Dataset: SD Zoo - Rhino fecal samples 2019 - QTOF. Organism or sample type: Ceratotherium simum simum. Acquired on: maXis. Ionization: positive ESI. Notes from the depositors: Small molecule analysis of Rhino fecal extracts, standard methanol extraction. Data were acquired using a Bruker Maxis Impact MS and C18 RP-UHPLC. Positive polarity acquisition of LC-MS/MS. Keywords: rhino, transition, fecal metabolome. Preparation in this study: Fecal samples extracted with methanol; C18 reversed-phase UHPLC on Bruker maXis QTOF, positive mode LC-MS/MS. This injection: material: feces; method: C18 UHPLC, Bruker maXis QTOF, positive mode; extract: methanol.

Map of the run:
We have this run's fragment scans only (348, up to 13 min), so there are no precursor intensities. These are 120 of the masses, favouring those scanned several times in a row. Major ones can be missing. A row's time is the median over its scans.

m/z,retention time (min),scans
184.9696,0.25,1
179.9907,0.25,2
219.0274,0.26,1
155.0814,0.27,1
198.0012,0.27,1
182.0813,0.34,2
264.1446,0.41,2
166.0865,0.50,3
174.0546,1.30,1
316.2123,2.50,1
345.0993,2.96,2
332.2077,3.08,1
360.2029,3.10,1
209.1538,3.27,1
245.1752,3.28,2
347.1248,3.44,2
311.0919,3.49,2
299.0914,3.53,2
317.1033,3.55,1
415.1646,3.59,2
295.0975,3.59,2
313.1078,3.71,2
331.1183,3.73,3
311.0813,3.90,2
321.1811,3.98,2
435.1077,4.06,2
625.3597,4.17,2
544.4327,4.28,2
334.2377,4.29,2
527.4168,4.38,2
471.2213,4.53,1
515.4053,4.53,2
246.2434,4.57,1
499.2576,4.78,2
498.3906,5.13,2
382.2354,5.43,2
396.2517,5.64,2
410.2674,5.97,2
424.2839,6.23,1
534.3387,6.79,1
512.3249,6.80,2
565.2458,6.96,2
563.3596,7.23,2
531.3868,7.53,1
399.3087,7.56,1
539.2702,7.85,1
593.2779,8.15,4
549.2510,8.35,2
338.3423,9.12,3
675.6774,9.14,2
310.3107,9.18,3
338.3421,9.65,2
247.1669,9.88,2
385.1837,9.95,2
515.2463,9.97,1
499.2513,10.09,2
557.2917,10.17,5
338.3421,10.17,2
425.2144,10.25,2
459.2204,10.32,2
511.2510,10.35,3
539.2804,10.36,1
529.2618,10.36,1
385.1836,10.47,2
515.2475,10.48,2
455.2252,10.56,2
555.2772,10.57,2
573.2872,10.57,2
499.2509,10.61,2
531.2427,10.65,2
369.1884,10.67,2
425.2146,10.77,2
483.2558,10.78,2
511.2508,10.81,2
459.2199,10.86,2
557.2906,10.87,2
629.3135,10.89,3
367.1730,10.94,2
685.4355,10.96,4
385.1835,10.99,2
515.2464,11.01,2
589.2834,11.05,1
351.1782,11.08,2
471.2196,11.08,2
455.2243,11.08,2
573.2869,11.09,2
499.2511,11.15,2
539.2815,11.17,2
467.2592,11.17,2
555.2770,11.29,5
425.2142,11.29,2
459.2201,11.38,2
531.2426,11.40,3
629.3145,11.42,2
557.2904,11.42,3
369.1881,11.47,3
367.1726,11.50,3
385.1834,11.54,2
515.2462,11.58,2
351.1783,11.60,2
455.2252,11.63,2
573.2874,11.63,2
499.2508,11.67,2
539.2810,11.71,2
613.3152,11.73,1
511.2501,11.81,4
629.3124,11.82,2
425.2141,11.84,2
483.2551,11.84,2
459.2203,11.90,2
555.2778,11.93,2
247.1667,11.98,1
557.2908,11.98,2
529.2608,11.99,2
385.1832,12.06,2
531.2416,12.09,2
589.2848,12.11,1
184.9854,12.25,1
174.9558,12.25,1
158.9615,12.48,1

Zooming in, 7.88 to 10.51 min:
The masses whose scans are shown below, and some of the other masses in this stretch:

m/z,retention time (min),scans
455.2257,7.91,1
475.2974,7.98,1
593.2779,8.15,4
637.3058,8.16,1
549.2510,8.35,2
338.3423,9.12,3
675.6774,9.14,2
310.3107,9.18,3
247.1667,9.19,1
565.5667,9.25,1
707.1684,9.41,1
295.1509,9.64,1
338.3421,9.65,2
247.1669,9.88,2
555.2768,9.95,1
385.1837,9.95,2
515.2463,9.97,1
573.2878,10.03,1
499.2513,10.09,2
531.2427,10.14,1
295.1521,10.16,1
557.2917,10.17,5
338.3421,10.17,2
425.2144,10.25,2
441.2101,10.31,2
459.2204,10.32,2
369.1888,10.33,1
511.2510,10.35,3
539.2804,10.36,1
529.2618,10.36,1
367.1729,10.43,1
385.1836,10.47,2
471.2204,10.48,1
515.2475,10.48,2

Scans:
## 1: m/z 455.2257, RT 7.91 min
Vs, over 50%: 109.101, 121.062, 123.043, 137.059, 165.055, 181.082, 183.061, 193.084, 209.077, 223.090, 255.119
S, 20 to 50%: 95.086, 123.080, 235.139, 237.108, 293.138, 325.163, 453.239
Best ion formula, uncertain: C21H36NaO9+. This spectrum alone may not be enough to confirm it. Confidence 0.56.
Assigned peaks:
  95.086 = C7H11+
  109.101 = C8H13+
  123.080 = C8H11O+
  165.055 = C9H9O3+
  183.061 = C7H12NaO4+
  293.138 = C14H22NaO5+

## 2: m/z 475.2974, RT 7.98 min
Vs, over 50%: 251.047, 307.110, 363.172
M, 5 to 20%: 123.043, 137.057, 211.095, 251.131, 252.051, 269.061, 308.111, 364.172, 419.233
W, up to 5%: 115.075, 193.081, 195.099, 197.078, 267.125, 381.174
C28H44O4P+; most likely C28H43O4P as [M+H]+. No structure assigned. Confidence 0.87.
Assigned peaks:
  251.047 = C12H12O4P+
  307.110 = C16H20O4P+
  363.172 = C20H28O4P+
  419.233 = C24H36O4P+

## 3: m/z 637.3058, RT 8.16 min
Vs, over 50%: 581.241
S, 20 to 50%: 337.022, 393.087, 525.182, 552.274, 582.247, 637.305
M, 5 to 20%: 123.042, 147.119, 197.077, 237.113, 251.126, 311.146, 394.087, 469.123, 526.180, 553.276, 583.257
Precursor loses C4H8 to 581.241. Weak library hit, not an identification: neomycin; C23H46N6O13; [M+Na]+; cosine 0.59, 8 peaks.

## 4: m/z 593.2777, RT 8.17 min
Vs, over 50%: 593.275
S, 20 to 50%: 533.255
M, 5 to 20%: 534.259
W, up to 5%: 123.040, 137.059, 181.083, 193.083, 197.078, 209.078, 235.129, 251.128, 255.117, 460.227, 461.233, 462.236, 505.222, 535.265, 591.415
Precursor loses C2H4O2 to 533.255, C5H8O4 to 461.233.

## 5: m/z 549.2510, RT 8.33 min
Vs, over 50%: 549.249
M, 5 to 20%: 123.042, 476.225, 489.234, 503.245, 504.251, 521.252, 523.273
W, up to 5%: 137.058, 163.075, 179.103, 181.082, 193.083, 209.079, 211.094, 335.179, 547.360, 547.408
Precursor loses CH2O2 to 503.245.

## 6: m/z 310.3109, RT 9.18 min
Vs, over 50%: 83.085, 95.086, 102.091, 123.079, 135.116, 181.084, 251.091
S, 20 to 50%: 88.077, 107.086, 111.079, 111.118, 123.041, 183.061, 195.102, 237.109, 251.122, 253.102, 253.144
Best ion formula, uncertain: C20H40NO+. This scan alone may not settle the call. Much of the strong signal is not assigned to this ion.

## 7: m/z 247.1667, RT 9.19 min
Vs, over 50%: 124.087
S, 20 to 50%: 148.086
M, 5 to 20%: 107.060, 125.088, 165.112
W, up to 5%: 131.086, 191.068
Best ion formula, uncertain: C12H19N6+. Confidence 0.74.
Assigned peaks:
  107.060 = C6H7N2+
  124.087 = C6H10N3+
  148.086 = C8H10N3+
  165.112 = C8H13N4+

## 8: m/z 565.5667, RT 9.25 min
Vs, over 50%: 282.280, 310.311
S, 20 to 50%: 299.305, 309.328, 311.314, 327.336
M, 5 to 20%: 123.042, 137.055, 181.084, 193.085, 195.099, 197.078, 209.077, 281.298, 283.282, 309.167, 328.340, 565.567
Best ion formula, uncertain: C36H73N2O2+. This scan alone may not settle the call. Confidence 0.80.
Structure candidates for C36H72N2O2 [M+H]+, most likely first:
  N-[2-(hexadecanoylamino)ethyl]octadecanamide, CCCCCCCCCCCCCCCCCC(=O)NCCNC(=O)CCCCCCCCCCCCCCC (0.14)
  N-[4-(hexadecanoylamino)butyl]hexadecanamide, CCCCCCCCCCCCCCCC(=O)NCCCCNC(=O)CCCCCCCCCCCCCCC (0.07)
  something else (0.79)
Assigned peaks:
  282.280 = C18H36NO+
  299.305 = C18H39N2O+
  309.328 = C20H41N2+
  310.311 = C20H40NO+
  327.336 = C20H43N2O+
  565.567 = C36H73N2O2+ (precursor)

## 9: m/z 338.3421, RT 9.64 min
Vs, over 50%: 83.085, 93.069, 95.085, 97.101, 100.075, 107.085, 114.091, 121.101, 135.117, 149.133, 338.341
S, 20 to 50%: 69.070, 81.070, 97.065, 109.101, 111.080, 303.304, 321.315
C22H44NO+; most likely C22H43NO as [M+H]+. No structure assigned. Confidence 0.95.
Assigned peaks:
  69.070 = C5H9+
  81.070 = C6H9+
  83.085 = C6H11+
  93.069 = C7H9+
  95.085 = C7H11+
  97.065 = C6H9O+
  97.101 = C7H13+
  100.075 = C5H10NO+
  107.085 = C8H11+
  109.101 = C8H13+
  111.080 = C7H11O+
  114.091 = C6H12NO+
  121.101 = C9H13+
  135.117 = C10H15+
  149.133 = C11H17+
  303.304 = C22H39+
  321.315 = C22H41O+
  338.341 = C22H44NO+ (precursor)

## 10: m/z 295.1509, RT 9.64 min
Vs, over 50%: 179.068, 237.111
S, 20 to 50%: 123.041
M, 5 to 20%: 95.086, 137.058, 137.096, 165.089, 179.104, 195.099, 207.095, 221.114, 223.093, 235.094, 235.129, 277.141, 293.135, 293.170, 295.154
Best ion formula, uncertain: C14H24NaO5+. Confidence 0.80.
Structure candidates for C14H24O5 [M+Na]+, most likely first:
  1,2-bis[(4S)-2,2-dimethyl-1,3-dioxolan-4-yl]but-3-en-2-ol, C=CC(O)(CC1COC(C)(C)O1)C1COC(C)(C)O1 (0.16)
  something else (0.84)
Assigned peaks:
  95.086 = C7H11+
  137.096 = C9H13O+
  165.089 = C8H14NaO2+
  179.104 = C9H16NaO2+
  221.114 = C11H18NaO3+
  223.093 = C10H16NaO4+
  235.094 = C11H16NaO4+
  277.141 = C14H22NaO4+

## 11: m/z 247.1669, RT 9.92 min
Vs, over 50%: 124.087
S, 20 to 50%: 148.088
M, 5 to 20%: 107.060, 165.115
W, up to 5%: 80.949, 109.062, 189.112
Best ion formula, uncertain: C12H19N6+. Confidence 0.74.
Assigned peaks:
  107.060 = C6H7N2+
  124.087 = C6H10N3+
  189.112 = C10H13N4+

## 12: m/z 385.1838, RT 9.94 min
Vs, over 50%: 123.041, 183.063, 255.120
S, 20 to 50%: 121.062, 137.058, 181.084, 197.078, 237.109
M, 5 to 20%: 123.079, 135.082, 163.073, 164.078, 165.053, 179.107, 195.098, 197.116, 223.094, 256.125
Best ion formula, uncertain: C17H30NaO8+. Confidence 0.60.
Assigned peaks:
  123.079 = C6H12NaO+
  163.073 = C8H12NaO2+
  165.053 = C7H10NaO3+
  179.107 = C11H15O2+
  183.063 = C7H12NaO4+
  223.094 = C10H16NaO4+

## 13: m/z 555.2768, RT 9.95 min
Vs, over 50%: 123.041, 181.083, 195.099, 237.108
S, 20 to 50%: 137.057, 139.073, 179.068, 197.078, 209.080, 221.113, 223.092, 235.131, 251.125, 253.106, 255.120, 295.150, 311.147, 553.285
Ranked ion formulas (unconfirmed): C26H44NaO11+ 0.12.

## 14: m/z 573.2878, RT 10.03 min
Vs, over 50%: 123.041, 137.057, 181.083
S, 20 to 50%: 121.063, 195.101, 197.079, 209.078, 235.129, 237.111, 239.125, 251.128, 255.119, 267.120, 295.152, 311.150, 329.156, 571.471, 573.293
Ranked ion formulas (unconfirmed): C26H46NaO12+ 0.10.

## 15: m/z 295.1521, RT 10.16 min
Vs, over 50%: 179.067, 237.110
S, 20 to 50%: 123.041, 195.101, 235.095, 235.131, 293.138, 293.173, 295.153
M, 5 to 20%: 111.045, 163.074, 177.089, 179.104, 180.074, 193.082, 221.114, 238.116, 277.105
Best ion formula, uncertain: C14H24NaO5+. Confidence 0.80.
Structure candidates for C14H24O5 [M+Na]+, most likely first:
  1,2-bis[(4S)-2,2-dimethyl-1,3-dioxolan-4-yl]but-3-en-2-ol, C=CC(O)(CC1COC(C)(C)O1)C1COC(C)(C)O1 (0.16)
  something else (0.84)
Assigned peaks:
  111.045 = C6H7O2+
  163.074 = C8H12NaO2+
  177.089 = C9H14NaO2+
  179.104 = C9H16NaO2+
  221.114 = C11H18NaO3+
  235.095 = C11H16NaO4+

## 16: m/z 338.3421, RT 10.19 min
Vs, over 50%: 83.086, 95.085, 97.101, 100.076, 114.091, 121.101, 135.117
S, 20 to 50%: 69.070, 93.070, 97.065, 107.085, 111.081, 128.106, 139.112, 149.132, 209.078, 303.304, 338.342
C22H44NO+; most likely C22H43NO as [M+H]+. No structure assigned. Confidence 0.95.
Assigned peaks:
  69.070 = C5H9+
  83.086 = C6H11+
  93.070 = C7H9+
  95.085 = C7H11+
  97.065 = C6H9O+
  97.101 = C7H13+
  100.076 = C5H10NO+
  107.085 = C8H11+
  111.081 = C7H11O+
  114.091 = C6H12NO+
  121.101 = C9H13+
  128.106 = C7H14NO+
  135.117 = C10H15+
  139.112 = C9H15O+
  149.132 = C11H17+
  303.304 = C22H39+
  338.342 = C22H44NO+ (precursor)

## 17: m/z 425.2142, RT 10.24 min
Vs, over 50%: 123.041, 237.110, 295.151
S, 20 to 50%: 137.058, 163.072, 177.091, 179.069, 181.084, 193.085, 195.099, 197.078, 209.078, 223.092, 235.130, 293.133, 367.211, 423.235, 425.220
C20H34NaO8+; most likely C20H34O8 as [M+Na]+. No structure assigned. Confidence 0.89.
Assigned peaks:
  163.072 = C8H12NaO2+
  177.091 = C11H13O2+

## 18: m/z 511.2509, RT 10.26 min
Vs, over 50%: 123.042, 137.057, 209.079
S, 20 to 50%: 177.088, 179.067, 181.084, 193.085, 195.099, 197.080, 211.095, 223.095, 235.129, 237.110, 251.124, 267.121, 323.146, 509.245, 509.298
Ranked ion formulas (unconfirmed): C24H40NaO10+ 0.13.

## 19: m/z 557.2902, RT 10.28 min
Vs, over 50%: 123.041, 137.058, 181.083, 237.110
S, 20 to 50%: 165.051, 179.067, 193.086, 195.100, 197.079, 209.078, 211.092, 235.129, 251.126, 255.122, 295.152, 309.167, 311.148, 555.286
Ranked ion formulas (unconfirmed): C26H46NaO11+ 0.08.

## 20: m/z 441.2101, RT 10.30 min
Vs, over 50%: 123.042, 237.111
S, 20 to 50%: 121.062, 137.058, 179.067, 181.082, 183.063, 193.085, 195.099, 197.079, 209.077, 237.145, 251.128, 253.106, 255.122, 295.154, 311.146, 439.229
Ranked ion formulas (unconfirmed): C20H34NaO9+ 0.10.

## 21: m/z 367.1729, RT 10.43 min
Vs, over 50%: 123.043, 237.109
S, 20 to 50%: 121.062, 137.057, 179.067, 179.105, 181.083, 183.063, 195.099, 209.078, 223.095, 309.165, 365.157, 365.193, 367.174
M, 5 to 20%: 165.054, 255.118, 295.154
C17H28NaO7+; most likely C17H28O7 as [M+Na]+. No structure assigned. This scan alone may not settle the call. Confidence 0.78.
Assigned peaks:
  165.054 = C9H9O3+
  179.105 = C9H16NaO2+
  183.063 = C7H12NaO4+
  309.165 = C15H26NaO5+
  367.174 = C17H28NaO7+ (precursor)

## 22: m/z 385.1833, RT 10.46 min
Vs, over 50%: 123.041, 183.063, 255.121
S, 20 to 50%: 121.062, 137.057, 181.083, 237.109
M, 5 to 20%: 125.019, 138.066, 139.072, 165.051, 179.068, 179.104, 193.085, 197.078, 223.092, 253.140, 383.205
Best ion formula, uncertain: C17H30NaO8+. Confidence 0.60.
Assigned peaks:
  139.072 = C6H12NaO2+
  165.051 = C7H10NaO3+
  179.104 = C9H16NaO2+
  183.063 = C7H12NaO4+
  223.092 = C10H16NaO4+
  253.140 = C12H22NaO4+

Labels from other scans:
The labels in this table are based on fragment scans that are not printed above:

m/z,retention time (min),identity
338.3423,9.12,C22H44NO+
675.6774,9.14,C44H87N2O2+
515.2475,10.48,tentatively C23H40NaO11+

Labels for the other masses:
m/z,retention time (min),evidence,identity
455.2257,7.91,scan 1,tentatively C21H36NaO9+
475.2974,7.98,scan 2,probably C28H43O4P [M+H]+
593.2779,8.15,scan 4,unlabelled
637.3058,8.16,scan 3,unlabelled
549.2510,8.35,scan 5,unlabelled
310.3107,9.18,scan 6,tentatively C20H40NO+ (the spectrum may be mixed)
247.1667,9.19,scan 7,tentatively C12H19N6+
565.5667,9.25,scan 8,tentatively C36H73N2O2+
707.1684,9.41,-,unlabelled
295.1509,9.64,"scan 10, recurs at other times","tentatively C14H24NaO5+ (perhaps background, or a peak's tail)"
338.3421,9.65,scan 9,probably C22H43NO [M+H]+
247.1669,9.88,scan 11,tentatively C12H19N6+
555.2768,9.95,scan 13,unlabelled
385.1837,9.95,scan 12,tentatively C17H30NaO8+
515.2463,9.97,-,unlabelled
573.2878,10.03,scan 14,unlabelled
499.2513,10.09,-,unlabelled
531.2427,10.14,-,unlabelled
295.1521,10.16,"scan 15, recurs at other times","tentatively C14H24NaO5+ (perhaps background, or a peak's tail)"
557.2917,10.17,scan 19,unlabelled
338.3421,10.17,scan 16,probably C22H43NO [M+H]+
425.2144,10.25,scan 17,probably C20H34O8 [M+Na]+
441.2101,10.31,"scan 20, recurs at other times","unlabelled (perhaps background, or a peak's tail)"
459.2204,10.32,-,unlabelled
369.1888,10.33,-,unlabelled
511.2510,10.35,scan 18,unlabelled
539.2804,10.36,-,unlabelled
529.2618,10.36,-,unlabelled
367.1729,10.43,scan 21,probably C17H28O7 [M+Na]+
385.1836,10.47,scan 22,tentatively C17H30NaO8+
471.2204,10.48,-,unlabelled